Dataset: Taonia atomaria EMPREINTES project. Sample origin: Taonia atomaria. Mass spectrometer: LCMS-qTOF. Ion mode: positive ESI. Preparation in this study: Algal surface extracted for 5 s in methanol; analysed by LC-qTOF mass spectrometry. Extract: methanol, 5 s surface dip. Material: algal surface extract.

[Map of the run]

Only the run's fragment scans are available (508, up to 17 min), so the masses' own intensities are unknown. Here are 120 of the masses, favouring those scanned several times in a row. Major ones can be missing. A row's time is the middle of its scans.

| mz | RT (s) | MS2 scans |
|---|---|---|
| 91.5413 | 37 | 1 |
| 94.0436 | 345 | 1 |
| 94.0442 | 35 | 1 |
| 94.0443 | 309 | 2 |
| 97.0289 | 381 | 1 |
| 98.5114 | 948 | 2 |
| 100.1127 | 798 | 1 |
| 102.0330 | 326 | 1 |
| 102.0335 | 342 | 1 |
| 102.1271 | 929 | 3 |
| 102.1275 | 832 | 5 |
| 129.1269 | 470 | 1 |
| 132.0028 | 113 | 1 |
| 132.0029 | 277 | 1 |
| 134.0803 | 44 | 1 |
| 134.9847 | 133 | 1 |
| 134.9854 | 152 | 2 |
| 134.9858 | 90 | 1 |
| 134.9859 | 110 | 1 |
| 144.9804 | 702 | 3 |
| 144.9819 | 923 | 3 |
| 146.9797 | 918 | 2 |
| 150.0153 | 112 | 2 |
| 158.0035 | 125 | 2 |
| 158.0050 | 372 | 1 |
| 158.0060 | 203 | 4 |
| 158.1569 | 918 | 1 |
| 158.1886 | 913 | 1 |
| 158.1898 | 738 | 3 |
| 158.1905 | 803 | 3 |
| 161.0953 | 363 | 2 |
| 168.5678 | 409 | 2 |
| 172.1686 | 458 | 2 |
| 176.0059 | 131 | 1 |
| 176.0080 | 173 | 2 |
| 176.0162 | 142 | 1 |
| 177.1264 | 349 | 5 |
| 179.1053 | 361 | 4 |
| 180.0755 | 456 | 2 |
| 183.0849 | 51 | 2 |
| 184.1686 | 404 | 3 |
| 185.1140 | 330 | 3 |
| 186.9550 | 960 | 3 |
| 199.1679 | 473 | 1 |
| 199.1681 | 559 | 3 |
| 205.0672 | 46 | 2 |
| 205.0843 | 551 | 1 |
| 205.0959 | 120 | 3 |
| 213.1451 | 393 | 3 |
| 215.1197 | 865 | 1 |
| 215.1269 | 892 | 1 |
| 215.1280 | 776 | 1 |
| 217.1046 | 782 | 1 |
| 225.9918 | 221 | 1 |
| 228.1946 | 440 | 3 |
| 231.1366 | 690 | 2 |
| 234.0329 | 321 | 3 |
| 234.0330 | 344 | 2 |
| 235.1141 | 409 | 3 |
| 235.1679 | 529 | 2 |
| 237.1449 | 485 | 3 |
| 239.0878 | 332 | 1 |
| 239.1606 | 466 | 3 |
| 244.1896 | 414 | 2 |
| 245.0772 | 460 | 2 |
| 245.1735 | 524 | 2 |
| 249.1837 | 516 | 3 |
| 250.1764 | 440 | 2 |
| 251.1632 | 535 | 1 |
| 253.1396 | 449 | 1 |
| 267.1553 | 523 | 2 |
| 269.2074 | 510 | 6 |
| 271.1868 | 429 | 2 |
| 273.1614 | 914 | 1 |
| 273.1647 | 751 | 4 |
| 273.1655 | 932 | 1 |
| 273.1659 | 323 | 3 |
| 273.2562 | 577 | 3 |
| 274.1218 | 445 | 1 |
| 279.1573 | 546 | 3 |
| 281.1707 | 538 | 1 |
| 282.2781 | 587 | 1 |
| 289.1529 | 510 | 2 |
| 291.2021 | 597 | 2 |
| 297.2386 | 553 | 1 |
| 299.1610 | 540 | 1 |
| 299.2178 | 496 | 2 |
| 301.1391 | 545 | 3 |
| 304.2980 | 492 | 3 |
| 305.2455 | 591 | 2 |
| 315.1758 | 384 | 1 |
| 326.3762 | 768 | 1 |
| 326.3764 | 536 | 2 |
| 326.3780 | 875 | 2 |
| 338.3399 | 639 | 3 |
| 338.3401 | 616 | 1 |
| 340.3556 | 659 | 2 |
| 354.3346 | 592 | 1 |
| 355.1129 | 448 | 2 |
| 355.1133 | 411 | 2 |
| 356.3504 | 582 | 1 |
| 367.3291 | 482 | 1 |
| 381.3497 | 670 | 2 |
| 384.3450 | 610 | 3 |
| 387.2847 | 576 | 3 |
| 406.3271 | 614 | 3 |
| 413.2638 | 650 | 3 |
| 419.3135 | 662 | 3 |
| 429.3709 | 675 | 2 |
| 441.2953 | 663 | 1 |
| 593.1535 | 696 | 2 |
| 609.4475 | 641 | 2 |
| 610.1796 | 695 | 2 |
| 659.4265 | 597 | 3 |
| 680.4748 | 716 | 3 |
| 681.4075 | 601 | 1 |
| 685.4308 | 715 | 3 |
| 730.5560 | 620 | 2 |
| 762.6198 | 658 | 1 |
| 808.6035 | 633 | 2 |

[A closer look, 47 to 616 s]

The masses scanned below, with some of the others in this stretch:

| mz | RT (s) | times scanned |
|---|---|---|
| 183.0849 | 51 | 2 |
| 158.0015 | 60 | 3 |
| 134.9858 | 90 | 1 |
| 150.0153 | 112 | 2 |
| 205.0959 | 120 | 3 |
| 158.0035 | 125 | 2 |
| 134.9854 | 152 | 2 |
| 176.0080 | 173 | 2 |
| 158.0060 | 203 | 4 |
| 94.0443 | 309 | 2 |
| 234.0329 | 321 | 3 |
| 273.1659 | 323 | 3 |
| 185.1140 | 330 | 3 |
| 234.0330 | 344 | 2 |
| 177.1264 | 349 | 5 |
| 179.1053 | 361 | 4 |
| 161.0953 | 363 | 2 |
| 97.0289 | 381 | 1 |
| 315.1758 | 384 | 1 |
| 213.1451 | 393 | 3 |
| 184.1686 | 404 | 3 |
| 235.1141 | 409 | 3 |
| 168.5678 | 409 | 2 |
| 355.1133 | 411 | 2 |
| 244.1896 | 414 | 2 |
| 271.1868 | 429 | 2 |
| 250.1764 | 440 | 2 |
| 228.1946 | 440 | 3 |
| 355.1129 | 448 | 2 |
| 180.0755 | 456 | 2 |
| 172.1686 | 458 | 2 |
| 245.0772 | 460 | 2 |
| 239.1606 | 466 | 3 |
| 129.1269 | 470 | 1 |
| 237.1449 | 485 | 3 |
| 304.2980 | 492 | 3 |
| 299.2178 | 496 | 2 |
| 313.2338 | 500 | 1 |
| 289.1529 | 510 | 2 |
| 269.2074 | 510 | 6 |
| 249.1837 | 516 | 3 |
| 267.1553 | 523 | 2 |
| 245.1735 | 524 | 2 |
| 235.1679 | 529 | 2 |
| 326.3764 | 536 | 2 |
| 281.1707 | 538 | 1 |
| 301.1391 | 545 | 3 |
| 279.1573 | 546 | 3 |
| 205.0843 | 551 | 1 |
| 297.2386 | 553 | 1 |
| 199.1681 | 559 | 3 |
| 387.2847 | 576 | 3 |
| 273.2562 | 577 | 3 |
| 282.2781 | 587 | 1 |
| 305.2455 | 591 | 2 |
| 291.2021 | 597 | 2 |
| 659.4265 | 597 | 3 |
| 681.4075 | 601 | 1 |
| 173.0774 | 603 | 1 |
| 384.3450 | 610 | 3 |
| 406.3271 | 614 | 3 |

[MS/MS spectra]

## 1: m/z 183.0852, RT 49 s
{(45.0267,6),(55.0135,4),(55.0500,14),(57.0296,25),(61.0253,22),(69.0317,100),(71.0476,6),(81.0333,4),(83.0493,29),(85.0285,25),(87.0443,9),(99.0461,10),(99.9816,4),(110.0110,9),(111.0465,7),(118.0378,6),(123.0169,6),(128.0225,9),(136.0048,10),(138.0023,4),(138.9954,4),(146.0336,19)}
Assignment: The ion is C6H15O6+. This scan alone may not settle the call. Some main peaks are unassigned, so the spectrum may be mixed.

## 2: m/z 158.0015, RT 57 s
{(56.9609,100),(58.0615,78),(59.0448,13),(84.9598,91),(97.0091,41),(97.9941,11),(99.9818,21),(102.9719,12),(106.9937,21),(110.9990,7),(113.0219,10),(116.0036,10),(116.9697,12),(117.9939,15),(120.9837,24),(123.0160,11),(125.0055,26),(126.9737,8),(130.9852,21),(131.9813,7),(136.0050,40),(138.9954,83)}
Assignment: Probably not a sample metabolite as such: calcium adduct ion, CaC6H7ONa+. This scan alone may not settle the call. Confidence 0.67.

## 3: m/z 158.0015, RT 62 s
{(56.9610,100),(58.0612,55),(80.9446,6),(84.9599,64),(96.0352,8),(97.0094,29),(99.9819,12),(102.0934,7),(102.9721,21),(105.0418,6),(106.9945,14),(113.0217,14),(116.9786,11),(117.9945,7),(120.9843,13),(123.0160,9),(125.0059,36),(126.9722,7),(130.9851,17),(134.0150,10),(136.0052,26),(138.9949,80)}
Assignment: Probably not a sample metabolite as such: calcium adduct ion, CaC6H7ONa+. This scan alone may not settle the call. Confidence 0.78.

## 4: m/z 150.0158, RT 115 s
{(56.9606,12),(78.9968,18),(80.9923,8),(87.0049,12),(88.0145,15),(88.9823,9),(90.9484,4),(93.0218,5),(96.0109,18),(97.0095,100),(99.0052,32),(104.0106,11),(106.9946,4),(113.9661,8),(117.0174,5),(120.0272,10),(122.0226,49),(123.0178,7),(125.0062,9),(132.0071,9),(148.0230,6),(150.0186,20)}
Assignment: Mass differences fit CO to 122.0226, CH2O2 to 104.0106. Formula: undetermined. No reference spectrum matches.

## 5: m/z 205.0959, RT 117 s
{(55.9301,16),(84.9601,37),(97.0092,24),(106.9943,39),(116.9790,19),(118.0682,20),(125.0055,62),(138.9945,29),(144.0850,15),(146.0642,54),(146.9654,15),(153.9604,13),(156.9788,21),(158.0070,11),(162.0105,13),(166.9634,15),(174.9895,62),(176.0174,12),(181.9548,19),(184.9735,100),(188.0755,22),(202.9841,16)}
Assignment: The ion is C11H13N2O2+. This scan alone may not settle the call. Some main peaks are unassigned, so the spectrum may be mixed.

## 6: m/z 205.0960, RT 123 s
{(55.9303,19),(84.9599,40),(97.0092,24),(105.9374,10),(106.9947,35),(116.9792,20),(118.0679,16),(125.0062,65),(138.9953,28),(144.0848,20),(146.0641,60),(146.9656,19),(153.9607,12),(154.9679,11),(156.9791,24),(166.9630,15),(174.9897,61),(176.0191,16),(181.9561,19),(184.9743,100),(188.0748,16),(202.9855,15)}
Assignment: The ion is C11H13N2O2+. This scan alone may not settle the call. Some main peaks are unassigned, so the spectrum may be mixed.

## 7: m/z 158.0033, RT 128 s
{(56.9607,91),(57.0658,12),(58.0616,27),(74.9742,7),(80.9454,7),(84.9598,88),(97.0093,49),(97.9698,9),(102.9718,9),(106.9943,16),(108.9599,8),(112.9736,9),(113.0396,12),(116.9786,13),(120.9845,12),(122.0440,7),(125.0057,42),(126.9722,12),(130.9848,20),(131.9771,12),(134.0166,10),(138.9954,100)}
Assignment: Formula: undetermined. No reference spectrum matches.

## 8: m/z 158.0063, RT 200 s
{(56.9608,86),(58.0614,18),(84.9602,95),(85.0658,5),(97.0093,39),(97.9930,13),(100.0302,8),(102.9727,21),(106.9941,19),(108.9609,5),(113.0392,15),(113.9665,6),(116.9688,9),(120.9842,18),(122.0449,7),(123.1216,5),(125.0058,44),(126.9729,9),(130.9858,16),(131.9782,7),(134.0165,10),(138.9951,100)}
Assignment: Formula: undetermined. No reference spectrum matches.

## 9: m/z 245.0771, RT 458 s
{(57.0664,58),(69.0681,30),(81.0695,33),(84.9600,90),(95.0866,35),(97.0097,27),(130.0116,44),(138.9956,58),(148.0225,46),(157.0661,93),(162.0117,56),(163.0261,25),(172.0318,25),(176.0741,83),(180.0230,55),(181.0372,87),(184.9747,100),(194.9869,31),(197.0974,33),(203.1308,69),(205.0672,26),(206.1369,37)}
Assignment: Best ion formula, uncertain: C12H14NaO4+. This scan alone may not settle the call. Some main peaks are unassigned, so the spectrum may be mixed.

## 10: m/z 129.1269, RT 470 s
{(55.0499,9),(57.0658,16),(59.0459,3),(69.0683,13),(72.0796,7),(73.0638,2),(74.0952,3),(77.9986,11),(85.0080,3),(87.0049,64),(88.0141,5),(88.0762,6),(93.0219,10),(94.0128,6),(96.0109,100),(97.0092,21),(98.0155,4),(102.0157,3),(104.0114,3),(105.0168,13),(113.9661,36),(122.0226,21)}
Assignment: Best ion formula, uncertain: C8H17O+. This ion alone may not settle the call. Some main peaks are unassigned, so the spectrum may be mixed.

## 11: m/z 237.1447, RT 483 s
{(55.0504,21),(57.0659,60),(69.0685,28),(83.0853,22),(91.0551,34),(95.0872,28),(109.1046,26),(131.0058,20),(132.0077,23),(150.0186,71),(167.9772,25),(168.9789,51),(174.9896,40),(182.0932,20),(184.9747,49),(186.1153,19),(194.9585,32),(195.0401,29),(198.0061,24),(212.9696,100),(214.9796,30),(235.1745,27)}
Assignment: Small ions: 91.0551 C7H7+, 83.0853 C6H11+. Commonly read as 91.0551 (benzyl or tropylium), though other structures fit. Formula: undetermined. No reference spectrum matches.

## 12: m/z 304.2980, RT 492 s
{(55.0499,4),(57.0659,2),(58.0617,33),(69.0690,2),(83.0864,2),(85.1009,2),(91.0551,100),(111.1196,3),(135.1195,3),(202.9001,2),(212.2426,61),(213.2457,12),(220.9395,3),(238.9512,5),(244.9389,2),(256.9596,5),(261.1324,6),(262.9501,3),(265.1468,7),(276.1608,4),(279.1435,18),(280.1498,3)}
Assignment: The ion is C21H38N+. This scan alone may not settle the call.

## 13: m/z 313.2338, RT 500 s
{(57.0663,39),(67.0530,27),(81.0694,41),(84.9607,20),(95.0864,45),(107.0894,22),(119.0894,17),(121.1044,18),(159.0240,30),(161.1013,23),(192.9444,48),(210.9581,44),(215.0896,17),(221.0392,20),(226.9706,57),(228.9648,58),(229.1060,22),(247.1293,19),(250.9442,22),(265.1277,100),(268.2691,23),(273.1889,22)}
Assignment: Small ions: 95.0864 C7H11+. Formula: undetermined. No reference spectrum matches.

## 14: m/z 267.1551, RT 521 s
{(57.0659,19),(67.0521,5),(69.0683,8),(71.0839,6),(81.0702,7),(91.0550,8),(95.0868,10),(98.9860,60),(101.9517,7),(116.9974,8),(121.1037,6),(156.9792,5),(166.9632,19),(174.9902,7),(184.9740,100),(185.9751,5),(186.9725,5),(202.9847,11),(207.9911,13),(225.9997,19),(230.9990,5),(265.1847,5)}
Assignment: The ion is C13H24NaO4+. This ion alone may not settle the call. Some main peaks are unassigned, so the spectrum may be mixed.

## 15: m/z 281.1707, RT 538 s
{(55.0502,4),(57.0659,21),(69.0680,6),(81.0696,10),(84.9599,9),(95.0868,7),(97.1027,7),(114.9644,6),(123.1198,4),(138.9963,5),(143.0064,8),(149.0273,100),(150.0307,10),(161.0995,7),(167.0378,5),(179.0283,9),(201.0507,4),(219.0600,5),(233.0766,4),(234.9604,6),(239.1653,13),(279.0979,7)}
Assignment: Best ion formula, uncertain: C14H26NaO4+. This ion alone may not settle the call. Some main peaks are unassigned, so the spectrum may be mixed.

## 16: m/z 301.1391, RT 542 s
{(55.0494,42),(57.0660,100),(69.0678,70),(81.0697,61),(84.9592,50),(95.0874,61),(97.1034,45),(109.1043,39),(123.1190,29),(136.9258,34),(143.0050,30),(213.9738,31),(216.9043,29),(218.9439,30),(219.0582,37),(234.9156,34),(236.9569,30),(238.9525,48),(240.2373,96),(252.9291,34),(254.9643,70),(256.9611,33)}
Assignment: Best ion formula, uncertain: C16H22NaO4+. This scan alone may not settle the call. Some main peaks are unassigned, so the spectrum may be mixed.

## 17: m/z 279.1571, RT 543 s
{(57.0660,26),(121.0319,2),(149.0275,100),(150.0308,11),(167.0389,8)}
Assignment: The ion is C16H23O4+. This scan alone may not settle the call. Some main peaks are unassigned, so the spectrum may be mixed.

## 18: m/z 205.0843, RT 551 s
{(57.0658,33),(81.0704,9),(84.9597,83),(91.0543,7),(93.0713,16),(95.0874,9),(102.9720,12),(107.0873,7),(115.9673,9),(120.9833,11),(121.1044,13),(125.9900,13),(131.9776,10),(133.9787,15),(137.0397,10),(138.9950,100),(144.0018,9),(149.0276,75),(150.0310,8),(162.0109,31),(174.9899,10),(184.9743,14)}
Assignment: Fragments: 91.0543 C7H7+, 81.0704 C6H9+. Best ion formula, uncertain: C12H13O3+. Some main peaks are unassigned, so the spectrum may be mixed.

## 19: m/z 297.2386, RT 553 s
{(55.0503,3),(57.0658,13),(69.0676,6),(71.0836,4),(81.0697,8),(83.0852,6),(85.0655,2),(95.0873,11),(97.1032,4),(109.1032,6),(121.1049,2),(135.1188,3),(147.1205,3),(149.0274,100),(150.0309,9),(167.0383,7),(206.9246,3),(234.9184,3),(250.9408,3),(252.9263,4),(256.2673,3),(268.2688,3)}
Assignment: Small ions: 83.0852 C6H11+, 81.0697 C6H9+. Formula: undetermined. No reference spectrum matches.

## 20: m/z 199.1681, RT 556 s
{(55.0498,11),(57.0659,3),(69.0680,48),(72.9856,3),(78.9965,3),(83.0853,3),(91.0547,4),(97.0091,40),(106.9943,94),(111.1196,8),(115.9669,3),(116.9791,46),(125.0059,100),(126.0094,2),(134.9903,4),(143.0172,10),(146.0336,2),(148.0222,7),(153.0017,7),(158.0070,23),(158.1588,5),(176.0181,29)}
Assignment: C12H23O2+; most likely C12H22O2 as [M+H]+. No structure assigned. Some main peaks are unassigned, so the spectrum may be mixed.

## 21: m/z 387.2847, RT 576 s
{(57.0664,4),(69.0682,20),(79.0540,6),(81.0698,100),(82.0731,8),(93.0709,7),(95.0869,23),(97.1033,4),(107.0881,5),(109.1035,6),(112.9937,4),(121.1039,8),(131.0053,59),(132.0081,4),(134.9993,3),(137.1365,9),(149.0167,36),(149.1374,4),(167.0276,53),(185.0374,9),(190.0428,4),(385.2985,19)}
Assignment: Small ions: 95.0869 C7H11+, 93.0709 C7H9+, 81.0698 C6H9+, 79.0540 C6H7+. Formula: undetermined. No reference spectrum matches.

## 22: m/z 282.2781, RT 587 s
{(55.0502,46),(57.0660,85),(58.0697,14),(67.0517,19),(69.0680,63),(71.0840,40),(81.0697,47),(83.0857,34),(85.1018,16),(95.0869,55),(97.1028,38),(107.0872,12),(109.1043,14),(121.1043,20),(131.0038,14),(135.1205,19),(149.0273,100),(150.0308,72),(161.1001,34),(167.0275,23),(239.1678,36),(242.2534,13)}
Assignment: Best ion formula, uncertain: C18H36NO+. This scan alone may not settle the call. Some main peaks are unassigned, so the spectrum may be mixed.

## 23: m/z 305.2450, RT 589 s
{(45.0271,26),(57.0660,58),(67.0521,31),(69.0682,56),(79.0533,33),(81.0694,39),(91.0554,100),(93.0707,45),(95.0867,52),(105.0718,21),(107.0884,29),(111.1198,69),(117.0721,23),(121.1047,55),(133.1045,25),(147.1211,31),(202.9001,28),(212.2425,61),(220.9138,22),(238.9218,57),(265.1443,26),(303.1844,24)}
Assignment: Assigned product ions: 95.0867 C7H11+, 93.0707 C7H9+, 91.0554 C7H7+. C20H33O2+; most likely C20H32O2 as [M+H]+. No structure assigned. Some main peaks are unassigned, so the spectrum may be mixed.

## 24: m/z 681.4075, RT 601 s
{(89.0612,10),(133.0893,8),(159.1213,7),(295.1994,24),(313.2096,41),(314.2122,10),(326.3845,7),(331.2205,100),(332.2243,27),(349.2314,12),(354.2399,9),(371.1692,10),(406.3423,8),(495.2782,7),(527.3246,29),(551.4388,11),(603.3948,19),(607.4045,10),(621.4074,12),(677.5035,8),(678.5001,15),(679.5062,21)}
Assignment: The ion is C42H58NaO6+. This ion alone may not settle the call. Some main peaks are unassigned, so the spectrum may be mixed.

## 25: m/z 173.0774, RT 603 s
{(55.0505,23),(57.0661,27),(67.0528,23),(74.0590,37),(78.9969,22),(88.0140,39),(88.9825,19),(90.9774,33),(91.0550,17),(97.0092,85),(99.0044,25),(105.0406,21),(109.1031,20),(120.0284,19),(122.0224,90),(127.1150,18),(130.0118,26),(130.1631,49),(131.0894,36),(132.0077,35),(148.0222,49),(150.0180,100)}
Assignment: Formula: undetermined. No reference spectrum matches.

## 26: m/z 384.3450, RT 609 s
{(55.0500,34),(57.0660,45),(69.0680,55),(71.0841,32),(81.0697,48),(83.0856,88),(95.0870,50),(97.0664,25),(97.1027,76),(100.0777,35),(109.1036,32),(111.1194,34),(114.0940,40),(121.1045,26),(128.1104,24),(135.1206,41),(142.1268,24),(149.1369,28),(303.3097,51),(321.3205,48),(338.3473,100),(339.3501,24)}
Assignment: The ion is C23H46NO3+. This scan alone may not settle the call. Some main peaks are unassigned, so the spectrum may be mixed.

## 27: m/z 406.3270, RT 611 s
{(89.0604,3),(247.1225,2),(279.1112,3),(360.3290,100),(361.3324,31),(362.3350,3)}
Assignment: The ion is C23H45NNaO3+. This ion alone may not settle the call. Some main peaks are unassigned, so the spectrum may be mixed.

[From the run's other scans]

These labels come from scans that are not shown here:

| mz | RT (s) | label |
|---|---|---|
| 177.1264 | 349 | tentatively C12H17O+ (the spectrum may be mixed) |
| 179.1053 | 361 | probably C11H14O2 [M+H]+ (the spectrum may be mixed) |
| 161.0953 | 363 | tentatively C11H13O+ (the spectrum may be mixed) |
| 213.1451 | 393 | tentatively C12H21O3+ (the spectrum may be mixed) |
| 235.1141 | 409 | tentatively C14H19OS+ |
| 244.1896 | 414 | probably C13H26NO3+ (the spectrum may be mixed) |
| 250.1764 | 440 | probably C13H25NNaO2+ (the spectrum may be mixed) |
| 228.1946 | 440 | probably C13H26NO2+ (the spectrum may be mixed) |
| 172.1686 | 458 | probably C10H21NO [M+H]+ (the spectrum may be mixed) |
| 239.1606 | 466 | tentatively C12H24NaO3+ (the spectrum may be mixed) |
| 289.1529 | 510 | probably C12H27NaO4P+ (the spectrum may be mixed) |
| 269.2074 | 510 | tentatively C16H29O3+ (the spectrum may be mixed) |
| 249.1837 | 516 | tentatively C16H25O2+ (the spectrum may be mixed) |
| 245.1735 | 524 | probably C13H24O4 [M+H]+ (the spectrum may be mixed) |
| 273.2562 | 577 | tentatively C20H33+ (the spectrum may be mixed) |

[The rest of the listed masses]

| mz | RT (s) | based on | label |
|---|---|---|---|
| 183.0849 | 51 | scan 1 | probably C6H15O6+ (the spectrum may be mixed) |
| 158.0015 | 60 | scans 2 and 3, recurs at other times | probably a calcium adduct ion (perhaps background, or a peak's tail) |
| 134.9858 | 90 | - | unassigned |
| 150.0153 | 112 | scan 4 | unassigned |
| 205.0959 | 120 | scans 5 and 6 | probably C11H13N2O2+ (the spectrum may be mixed) |
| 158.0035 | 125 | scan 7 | unassigned |
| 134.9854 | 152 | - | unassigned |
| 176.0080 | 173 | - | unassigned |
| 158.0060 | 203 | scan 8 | unassigned |
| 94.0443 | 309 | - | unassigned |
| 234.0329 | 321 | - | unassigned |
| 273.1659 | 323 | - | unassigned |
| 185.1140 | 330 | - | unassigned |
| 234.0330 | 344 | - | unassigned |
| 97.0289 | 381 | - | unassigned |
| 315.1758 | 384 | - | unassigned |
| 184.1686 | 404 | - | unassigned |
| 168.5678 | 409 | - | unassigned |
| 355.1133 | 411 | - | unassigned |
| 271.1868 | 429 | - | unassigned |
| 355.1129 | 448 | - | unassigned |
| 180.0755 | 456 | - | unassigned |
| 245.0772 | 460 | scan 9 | tentatively C12H14NaO4+ (the spectrum may be mixed) |
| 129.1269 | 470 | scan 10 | tentatively C8H17O+ (the spectrum may be mixed) |
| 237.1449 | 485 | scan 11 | unassigned |
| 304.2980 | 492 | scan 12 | probably C21H38N+ |
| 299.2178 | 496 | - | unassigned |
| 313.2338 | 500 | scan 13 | unassigned |
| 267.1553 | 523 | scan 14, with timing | probably [M+Na]+ of the molecule that gives 245.1735 (C13H24O4) |
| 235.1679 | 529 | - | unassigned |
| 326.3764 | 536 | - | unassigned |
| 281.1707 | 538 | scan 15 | tentatively C14H26NaO4+ (the spectrum may be mixed) |
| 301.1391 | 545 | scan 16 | tentatively C16H22NaO4+ (the spectrum may be mixed) |
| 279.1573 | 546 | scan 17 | probably C16H23O4+ (the spectrum may be mixed) |
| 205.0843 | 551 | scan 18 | tentatively C12H13O3+ (the spectrum may be mixed) |
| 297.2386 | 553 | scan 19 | unassigned |
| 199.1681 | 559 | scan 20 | probably C12H22O2 [M+H]+ (the spectrum may be mixed) |
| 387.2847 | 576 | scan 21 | unassigned |
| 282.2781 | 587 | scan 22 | tentatively C18H36NO+ (the spectrum may be mixed) |
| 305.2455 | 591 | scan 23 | probably C20H32O2 [M+H]+ (the spectrum may be mixed) |
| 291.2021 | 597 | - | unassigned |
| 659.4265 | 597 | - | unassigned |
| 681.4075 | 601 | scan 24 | probably C42H58NaO6+ (the spectrum may be mixed) |
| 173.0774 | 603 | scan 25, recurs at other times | unassigned (perhaps background, or a peak's tail) |
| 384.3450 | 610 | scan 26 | probably C23H46NO3+ (the spectrum may be mixed) |
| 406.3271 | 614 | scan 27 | probably C23H45NNaO3+ (the spectrum may be mixed) |

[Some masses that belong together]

- At 524 s, 2 masses probably come from one molecule, C13H24O4: 245.1735 [M+H]+ and 267.1553 [M+Na]+.